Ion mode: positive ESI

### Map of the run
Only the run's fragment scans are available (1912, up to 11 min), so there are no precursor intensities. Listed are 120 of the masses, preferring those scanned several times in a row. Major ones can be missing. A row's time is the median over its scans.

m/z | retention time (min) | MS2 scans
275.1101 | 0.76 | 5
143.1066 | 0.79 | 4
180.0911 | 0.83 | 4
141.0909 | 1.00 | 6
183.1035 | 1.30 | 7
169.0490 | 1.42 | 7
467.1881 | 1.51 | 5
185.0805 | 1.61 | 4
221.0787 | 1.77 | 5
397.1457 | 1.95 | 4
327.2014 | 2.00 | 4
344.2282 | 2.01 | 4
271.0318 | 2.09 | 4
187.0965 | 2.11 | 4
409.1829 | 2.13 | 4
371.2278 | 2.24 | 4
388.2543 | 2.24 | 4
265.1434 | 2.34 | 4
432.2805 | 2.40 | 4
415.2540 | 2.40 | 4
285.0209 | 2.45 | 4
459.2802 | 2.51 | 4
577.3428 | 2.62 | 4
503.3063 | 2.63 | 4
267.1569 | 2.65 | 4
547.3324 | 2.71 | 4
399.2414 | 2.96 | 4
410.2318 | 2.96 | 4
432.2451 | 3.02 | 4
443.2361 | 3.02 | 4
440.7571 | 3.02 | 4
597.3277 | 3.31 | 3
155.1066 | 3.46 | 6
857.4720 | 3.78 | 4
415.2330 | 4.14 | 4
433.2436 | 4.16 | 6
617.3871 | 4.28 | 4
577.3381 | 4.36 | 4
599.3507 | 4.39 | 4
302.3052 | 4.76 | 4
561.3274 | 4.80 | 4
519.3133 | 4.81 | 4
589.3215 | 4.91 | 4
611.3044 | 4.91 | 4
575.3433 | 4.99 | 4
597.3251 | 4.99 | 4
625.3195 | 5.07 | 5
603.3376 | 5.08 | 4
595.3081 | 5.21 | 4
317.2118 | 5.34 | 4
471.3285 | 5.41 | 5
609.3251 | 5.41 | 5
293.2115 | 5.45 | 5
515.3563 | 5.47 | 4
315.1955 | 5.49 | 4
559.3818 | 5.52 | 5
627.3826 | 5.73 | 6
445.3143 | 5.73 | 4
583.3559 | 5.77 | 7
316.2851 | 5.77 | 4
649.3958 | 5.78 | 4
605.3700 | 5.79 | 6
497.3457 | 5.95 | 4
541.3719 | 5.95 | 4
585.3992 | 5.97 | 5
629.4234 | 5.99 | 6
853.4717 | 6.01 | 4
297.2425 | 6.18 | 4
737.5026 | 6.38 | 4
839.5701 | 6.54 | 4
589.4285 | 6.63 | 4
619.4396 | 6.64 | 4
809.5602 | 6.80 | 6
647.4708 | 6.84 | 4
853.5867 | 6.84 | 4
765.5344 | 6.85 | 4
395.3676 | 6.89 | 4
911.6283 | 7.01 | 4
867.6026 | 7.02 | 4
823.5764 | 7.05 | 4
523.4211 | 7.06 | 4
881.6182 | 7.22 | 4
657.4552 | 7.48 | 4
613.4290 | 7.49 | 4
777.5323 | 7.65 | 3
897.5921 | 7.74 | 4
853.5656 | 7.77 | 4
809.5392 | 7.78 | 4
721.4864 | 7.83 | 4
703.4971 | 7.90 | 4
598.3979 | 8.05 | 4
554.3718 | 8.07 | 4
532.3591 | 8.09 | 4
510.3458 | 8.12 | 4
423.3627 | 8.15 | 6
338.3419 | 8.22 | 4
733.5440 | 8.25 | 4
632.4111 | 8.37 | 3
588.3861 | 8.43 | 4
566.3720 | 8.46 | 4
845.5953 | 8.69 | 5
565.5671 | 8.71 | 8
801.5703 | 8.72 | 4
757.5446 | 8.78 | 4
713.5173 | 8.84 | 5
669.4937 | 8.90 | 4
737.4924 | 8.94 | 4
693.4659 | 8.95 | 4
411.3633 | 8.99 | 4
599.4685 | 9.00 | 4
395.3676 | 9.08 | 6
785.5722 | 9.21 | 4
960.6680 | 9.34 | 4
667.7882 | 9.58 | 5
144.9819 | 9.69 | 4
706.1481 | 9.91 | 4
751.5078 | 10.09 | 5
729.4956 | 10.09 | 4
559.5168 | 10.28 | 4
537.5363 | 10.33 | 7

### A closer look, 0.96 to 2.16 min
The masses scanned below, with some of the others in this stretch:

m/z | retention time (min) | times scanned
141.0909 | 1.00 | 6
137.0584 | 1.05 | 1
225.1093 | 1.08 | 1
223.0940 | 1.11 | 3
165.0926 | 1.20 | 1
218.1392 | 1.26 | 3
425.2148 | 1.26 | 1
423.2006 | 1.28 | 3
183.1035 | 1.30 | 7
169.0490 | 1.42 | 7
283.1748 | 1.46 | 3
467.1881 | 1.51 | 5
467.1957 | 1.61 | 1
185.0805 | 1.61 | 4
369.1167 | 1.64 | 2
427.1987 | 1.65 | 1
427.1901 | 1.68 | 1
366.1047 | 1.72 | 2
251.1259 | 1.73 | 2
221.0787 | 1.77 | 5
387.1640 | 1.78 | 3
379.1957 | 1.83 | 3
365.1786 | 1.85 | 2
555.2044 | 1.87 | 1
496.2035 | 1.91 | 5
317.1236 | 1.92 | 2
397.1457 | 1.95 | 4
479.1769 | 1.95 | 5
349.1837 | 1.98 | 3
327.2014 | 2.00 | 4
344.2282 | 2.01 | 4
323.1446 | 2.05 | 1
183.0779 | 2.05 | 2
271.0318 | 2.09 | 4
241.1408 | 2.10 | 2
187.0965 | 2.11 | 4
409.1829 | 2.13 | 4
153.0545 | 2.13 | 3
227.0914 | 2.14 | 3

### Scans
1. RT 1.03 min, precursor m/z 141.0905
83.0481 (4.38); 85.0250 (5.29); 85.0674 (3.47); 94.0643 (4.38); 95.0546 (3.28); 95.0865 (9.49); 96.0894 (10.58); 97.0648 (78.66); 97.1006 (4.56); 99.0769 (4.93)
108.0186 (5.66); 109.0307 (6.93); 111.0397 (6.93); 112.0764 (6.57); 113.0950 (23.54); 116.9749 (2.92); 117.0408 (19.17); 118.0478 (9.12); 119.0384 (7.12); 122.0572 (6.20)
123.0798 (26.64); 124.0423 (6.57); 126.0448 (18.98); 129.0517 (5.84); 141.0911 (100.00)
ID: Composition C8H13O2+; not identified further.
Assigned peaks:
  141.0911 = C8H13O2+ precursor
  123.0798 = C8H11O+ (H2O lost)
  113.0950 = C7H13O+ (CO lost)
  97.1006 = C7H13+ (CO2 lost)
  97.0648 = C6H9O+ (C2H4O lost)
  83.0481 = C5H7O+ (C3H6O lost)
Candidates for C8H12O2 [M+H]+, with the chance of each:
  Dimedone, CC1(C)CC(=O)CC(=O)C1 (0.16)
  something else (0.84)

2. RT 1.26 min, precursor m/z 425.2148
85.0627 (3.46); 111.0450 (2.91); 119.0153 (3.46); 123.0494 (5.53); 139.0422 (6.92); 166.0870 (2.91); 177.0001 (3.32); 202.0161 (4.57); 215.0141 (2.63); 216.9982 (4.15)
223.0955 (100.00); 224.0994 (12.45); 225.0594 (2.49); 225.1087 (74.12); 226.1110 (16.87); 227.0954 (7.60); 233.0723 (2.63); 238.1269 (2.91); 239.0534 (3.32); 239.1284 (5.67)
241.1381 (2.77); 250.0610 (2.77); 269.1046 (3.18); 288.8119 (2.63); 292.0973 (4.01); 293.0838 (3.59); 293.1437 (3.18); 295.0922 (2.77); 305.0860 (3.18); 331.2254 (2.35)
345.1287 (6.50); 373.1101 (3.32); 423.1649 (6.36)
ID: Composition C20H34NaO8+; not identified further.
Assigned peaks:
  239.1284 = C13H19O4+ (C7H15NaO4 lost)
  225.1087 = C10H18NaO4+
  223.0955 = C12H15O4+

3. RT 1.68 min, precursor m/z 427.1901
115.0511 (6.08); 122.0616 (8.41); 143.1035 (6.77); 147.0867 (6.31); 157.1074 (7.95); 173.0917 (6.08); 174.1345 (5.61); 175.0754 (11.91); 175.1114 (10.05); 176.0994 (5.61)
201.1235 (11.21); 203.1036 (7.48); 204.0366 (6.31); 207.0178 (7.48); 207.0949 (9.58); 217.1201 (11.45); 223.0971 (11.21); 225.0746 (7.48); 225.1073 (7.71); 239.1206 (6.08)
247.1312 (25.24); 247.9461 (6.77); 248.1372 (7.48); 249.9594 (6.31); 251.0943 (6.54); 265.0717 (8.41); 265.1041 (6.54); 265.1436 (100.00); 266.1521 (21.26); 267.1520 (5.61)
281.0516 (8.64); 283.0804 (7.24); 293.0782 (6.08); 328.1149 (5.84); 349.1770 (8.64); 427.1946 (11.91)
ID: Fragments with one fitting formula: 174.1345 C6H16N5O+, 173.0917 C7H13N2O3+, 157.1074 C6H13N4O+. No confident formula. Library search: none.

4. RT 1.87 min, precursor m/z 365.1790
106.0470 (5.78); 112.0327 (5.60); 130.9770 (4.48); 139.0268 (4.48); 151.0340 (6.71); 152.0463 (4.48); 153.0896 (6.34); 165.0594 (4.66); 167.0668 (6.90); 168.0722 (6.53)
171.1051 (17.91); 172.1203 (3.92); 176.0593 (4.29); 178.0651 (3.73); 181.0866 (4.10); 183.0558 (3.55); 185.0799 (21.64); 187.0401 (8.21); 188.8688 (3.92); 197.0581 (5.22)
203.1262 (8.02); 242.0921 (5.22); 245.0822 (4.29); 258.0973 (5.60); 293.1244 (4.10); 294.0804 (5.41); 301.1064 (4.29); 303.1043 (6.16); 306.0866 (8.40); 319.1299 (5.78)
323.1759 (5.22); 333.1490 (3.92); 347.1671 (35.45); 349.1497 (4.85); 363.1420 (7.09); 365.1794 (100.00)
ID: Precursor loses H2O to 347.1671, C6H10O5 to 203.1262. No confident formula. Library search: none.

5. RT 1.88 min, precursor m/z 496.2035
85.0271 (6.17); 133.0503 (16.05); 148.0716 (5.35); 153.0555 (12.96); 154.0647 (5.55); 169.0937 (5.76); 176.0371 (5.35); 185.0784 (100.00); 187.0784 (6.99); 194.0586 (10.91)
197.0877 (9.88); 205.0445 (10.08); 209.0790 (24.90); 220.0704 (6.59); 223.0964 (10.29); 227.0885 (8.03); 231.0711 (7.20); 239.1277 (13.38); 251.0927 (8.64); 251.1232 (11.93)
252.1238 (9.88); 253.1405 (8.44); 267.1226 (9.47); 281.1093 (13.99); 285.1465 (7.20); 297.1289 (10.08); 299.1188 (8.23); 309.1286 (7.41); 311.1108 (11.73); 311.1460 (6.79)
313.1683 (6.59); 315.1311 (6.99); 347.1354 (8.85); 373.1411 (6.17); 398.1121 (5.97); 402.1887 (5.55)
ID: Ion formula probably C20H34NO13+.

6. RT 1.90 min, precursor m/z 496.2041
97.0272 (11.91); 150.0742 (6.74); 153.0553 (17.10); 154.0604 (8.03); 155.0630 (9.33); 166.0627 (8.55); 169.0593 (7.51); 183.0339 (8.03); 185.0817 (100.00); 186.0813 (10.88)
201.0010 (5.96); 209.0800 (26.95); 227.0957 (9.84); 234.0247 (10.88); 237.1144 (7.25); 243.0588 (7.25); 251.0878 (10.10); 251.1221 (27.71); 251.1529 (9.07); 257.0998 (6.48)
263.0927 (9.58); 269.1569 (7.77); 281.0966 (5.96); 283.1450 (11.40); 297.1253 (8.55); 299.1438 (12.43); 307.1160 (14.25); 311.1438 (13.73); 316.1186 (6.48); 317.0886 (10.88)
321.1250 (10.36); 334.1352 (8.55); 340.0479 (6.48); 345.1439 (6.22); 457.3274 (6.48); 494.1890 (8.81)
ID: Ion formula probably C20H34NO13+.

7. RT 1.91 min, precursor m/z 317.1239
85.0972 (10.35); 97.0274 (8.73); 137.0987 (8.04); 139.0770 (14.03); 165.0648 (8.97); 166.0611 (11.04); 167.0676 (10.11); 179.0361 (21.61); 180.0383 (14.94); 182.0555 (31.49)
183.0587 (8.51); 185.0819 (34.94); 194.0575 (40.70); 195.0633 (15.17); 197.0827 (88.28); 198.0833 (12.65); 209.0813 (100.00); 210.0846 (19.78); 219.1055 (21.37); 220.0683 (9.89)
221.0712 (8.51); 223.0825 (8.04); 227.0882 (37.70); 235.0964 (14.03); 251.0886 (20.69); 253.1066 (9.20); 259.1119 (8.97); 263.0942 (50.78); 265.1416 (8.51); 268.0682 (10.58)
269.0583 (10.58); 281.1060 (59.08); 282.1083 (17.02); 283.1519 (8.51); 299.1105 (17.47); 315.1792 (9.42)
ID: Composition C14H21O8+; not identified further. A better scan would help confirm this.

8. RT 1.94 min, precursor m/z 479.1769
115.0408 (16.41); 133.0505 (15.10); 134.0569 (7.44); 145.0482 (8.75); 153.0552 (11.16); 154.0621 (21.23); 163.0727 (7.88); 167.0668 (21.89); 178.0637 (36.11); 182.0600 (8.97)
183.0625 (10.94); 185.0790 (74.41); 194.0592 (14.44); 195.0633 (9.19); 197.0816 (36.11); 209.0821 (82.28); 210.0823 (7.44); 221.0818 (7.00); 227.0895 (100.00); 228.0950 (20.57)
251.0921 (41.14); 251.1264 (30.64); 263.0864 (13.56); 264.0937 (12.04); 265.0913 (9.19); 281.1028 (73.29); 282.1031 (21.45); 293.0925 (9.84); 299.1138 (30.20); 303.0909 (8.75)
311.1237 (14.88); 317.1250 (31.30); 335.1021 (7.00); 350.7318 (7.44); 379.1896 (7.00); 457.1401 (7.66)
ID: Composition C20H31O13+; not identified further. A better scan would help confirm this.

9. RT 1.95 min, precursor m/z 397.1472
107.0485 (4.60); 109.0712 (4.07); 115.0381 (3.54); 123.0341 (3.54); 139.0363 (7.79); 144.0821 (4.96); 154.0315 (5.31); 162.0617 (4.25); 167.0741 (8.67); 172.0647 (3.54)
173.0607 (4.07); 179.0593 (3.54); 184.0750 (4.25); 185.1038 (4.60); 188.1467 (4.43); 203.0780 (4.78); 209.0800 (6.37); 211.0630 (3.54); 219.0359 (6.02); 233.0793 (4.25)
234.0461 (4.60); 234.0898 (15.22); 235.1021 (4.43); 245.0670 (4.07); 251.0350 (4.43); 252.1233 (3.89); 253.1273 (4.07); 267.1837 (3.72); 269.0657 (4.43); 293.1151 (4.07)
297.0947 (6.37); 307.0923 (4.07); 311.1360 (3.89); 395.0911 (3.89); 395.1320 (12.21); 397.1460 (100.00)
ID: Ion formula probably C17H26NaO9+. A better scan would help confirm this.

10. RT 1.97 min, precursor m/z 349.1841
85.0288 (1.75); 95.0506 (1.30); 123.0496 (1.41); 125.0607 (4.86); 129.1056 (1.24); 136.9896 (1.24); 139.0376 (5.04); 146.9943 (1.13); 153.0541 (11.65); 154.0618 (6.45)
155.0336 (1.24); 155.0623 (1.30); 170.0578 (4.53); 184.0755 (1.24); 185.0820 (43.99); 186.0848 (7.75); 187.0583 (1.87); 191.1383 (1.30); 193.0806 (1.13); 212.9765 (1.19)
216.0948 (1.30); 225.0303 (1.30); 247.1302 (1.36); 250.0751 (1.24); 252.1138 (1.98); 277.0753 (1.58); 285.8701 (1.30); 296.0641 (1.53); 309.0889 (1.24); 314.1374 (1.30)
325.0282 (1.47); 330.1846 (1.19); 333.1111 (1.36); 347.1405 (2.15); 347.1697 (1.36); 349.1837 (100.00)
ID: Composition C14H30NaO8+; not identified further. Another ion of the same compound would help confirm this.

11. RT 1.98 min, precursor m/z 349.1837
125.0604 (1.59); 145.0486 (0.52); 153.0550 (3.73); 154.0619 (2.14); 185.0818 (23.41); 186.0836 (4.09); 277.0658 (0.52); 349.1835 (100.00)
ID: Composition C14H30NaO8+; not identified further. Another ion of the same compound would help confirm this.

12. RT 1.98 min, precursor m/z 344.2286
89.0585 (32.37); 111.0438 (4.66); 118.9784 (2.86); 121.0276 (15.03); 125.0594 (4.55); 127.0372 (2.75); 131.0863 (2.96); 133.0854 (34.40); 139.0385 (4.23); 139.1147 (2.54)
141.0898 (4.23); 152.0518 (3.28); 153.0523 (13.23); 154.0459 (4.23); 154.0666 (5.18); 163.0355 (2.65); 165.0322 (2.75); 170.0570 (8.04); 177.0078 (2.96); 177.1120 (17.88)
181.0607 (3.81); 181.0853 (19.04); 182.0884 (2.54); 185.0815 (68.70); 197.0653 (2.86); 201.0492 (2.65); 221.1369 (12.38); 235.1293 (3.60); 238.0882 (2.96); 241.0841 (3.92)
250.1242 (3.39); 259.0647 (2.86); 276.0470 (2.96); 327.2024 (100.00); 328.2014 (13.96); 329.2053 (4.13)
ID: Ion formula probably C14H34NO8+. A better scan would help confirm this.

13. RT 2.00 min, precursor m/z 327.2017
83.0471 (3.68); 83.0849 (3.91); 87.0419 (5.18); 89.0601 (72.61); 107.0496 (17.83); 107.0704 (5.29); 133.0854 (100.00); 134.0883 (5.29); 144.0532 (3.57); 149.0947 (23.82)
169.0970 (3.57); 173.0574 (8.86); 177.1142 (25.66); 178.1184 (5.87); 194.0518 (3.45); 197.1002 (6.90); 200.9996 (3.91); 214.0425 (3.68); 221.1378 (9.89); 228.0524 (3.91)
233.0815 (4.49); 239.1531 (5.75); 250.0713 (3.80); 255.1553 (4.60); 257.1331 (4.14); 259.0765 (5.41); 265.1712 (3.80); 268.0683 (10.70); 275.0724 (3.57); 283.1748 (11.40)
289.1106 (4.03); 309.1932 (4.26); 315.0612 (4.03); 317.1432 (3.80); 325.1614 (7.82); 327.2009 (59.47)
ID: Likely heptaethylene glycol, OCCOCCOCCOCCOCCOCCOCCO (C14H30O8, [M+H]+). A better scan would help confirm this.
Assigned peaks:
  327.2009 = C14H31O8+ precursor
  283.1748 = C12H27O7+ (C2H4O lost)
  221.1378 = C10H21O5+ (piece *CCOCCOCCOCCOCCO)
  133.0854 = C6H13O3+ (piece *CCOCCOCCO)
  107.0704 = C4H11O3+ (piece *OCCOCCO)
  107.0496 = C7H7O+
  89.0601 = C4H9O2+ (piece *CCOCCO)
Candidates for C14H30O8 [M+H]+, with the chance of each:
  heptaethylene glycol, OCCOCCOCCOCCOCCOCCOCCO (0.89)
  something else (0.11)

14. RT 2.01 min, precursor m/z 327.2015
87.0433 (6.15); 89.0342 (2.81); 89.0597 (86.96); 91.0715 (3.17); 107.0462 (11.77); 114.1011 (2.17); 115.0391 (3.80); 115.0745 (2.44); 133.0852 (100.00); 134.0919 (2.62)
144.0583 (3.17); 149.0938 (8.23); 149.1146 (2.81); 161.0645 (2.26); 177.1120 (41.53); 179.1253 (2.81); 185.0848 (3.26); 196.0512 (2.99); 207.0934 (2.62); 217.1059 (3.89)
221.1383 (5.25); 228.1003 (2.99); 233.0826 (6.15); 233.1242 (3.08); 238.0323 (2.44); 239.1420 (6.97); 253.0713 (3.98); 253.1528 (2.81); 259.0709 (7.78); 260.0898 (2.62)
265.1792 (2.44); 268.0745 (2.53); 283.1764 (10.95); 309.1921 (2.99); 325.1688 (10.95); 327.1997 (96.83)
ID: Tentatively heptaethylene glycol, OCCOCCOCCOCCOCCOCCOCCO (C14H30O8, [M+H]+). A better scan would help confirm this.
Assigned peaks:
  327.1997 = C14H31O8+ precursor
  221.1383 = C10H21O5+ (C4H10O3 lost)
  177.1120 = C8H17O4+ (C6H14O4 lost)
  133.0852 = C6H13O3+ (C8H18O5 lost)
  89.0597 = C4H9O2+
  87.0433 = C4H7O2+
Candidates for C14H30O8 [M+H]+, with the chance of each:
  heptaethylene glycol, OCCOCCOCCOCCOCCOCCOCCO (0.54)
  CCOC(O)COCCOCCOCCOCCOCCO (0.03)
  something else (0.43)

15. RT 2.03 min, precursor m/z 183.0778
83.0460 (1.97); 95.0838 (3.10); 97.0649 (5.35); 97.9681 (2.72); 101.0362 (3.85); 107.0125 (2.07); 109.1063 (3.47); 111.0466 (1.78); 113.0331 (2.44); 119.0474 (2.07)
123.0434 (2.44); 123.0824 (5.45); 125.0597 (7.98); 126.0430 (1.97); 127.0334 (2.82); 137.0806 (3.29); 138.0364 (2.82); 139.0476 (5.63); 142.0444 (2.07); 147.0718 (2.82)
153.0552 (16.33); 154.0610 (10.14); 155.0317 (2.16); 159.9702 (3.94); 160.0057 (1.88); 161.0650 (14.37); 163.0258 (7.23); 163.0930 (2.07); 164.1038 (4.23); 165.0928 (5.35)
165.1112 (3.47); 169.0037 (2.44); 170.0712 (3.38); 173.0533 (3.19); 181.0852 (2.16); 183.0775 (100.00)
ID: Ion formula probably C6H16O4P+. A better scan would help confirm this.

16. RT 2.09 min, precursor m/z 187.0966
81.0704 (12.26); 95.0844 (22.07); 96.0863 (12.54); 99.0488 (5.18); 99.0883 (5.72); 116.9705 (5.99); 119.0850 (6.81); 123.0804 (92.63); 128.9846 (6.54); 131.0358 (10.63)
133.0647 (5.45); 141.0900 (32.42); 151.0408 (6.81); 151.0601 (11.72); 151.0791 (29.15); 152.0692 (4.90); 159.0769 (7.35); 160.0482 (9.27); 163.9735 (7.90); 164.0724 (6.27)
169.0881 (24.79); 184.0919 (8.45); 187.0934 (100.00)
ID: Precursor loses CH2O2 to 141.0900, CH2O2 + H2O to 123.0804. Fragments with one fitting formula: 123.0804 C8H11O+, 119.0850 C9H11+, 81.0704 C6H9+. No confident formula. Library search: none.

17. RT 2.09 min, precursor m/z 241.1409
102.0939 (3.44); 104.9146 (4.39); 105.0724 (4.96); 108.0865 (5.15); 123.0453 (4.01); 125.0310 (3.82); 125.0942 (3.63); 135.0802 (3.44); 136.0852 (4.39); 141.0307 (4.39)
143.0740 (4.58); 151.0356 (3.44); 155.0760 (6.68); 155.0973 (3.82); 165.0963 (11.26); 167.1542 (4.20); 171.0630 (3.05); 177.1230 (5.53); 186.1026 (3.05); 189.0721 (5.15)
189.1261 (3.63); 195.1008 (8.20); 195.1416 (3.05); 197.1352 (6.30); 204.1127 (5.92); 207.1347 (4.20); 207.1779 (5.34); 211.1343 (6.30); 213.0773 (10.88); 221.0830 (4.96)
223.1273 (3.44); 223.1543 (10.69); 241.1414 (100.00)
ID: Ion formula probably C11H22NaO4+. A better scan would help confirm this.

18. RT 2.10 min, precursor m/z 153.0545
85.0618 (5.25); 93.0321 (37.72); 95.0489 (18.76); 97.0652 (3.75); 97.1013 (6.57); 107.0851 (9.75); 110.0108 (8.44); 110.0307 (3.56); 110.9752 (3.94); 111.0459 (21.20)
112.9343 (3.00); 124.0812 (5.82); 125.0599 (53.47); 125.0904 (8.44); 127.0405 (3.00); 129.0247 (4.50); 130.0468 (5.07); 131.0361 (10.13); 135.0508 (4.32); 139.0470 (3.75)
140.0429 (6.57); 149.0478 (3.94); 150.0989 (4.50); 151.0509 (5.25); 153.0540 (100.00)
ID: C8H9O3+; most likely C8H8O3 as [M+H]+. No structure assigned.

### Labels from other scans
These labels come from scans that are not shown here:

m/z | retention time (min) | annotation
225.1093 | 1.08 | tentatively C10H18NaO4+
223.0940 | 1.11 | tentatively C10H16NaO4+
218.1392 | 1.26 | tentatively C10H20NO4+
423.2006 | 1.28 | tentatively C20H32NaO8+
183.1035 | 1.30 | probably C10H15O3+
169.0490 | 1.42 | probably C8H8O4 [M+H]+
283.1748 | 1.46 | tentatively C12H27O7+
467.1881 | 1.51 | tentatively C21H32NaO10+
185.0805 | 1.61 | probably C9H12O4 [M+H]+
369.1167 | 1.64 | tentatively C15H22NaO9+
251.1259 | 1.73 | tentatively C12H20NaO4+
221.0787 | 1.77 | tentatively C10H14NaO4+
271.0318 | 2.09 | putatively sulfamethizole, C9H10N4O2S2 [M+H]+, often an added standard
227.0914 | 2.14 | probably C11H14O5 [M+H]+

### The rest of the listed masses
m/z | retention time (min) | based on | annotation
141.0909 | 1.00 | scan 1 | C8H13O2+
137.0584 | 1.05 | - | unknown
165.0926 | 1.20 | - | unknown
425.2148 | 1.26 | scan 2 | C20H34NaO8+
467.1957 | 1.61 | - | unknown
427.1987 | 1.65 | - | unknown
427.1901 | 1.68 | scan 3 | unknown
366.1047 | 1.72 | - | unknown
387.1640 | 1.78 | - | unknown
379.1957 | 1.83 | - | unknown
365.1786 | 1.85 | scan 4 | unknown
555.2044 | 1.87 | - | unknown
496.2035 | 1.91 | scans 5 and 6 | tentatively C20H34NO13+
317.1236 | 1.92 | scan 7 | probably C14H21O8+
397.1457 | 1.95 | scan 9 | tentatively C17H26NaO9+
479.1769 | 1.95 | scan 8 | probably C20H31O13+
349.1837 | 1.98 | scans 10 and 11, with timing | probably [M+Na]+ of the molecule that gives 327.2014 (likely heptaethylene glycol), usually a lab contaminant
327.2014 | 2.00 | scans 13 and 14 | likely heptaethylene glycol, C14H30O8 [M+H]+, usually a lab contaminant
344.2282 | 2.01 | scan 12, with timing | probably [M+NH4]+ of the molecule that gives 327.2014 (likely heptaethylene glycol), usually a lab contaminant
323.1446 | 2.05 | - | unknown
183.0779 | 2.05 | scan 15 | tentatively C6H16O4P+
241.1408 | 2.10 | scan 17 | tentatively C11H22NaO4+
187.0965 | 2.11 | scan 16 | unknown
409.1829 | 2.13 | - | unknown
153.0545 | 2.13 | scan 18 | probably C8H8O3 [M+H]+

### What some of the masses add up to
- At 2.00 min, 3 masses probably come from one molecule, likely heptaethylene glycol (C14H30O8), usually a lab contaminant: 327.2014 [M+H]+, 349.1837 [M+Na]+ and 344.2282 [M+NH4]+.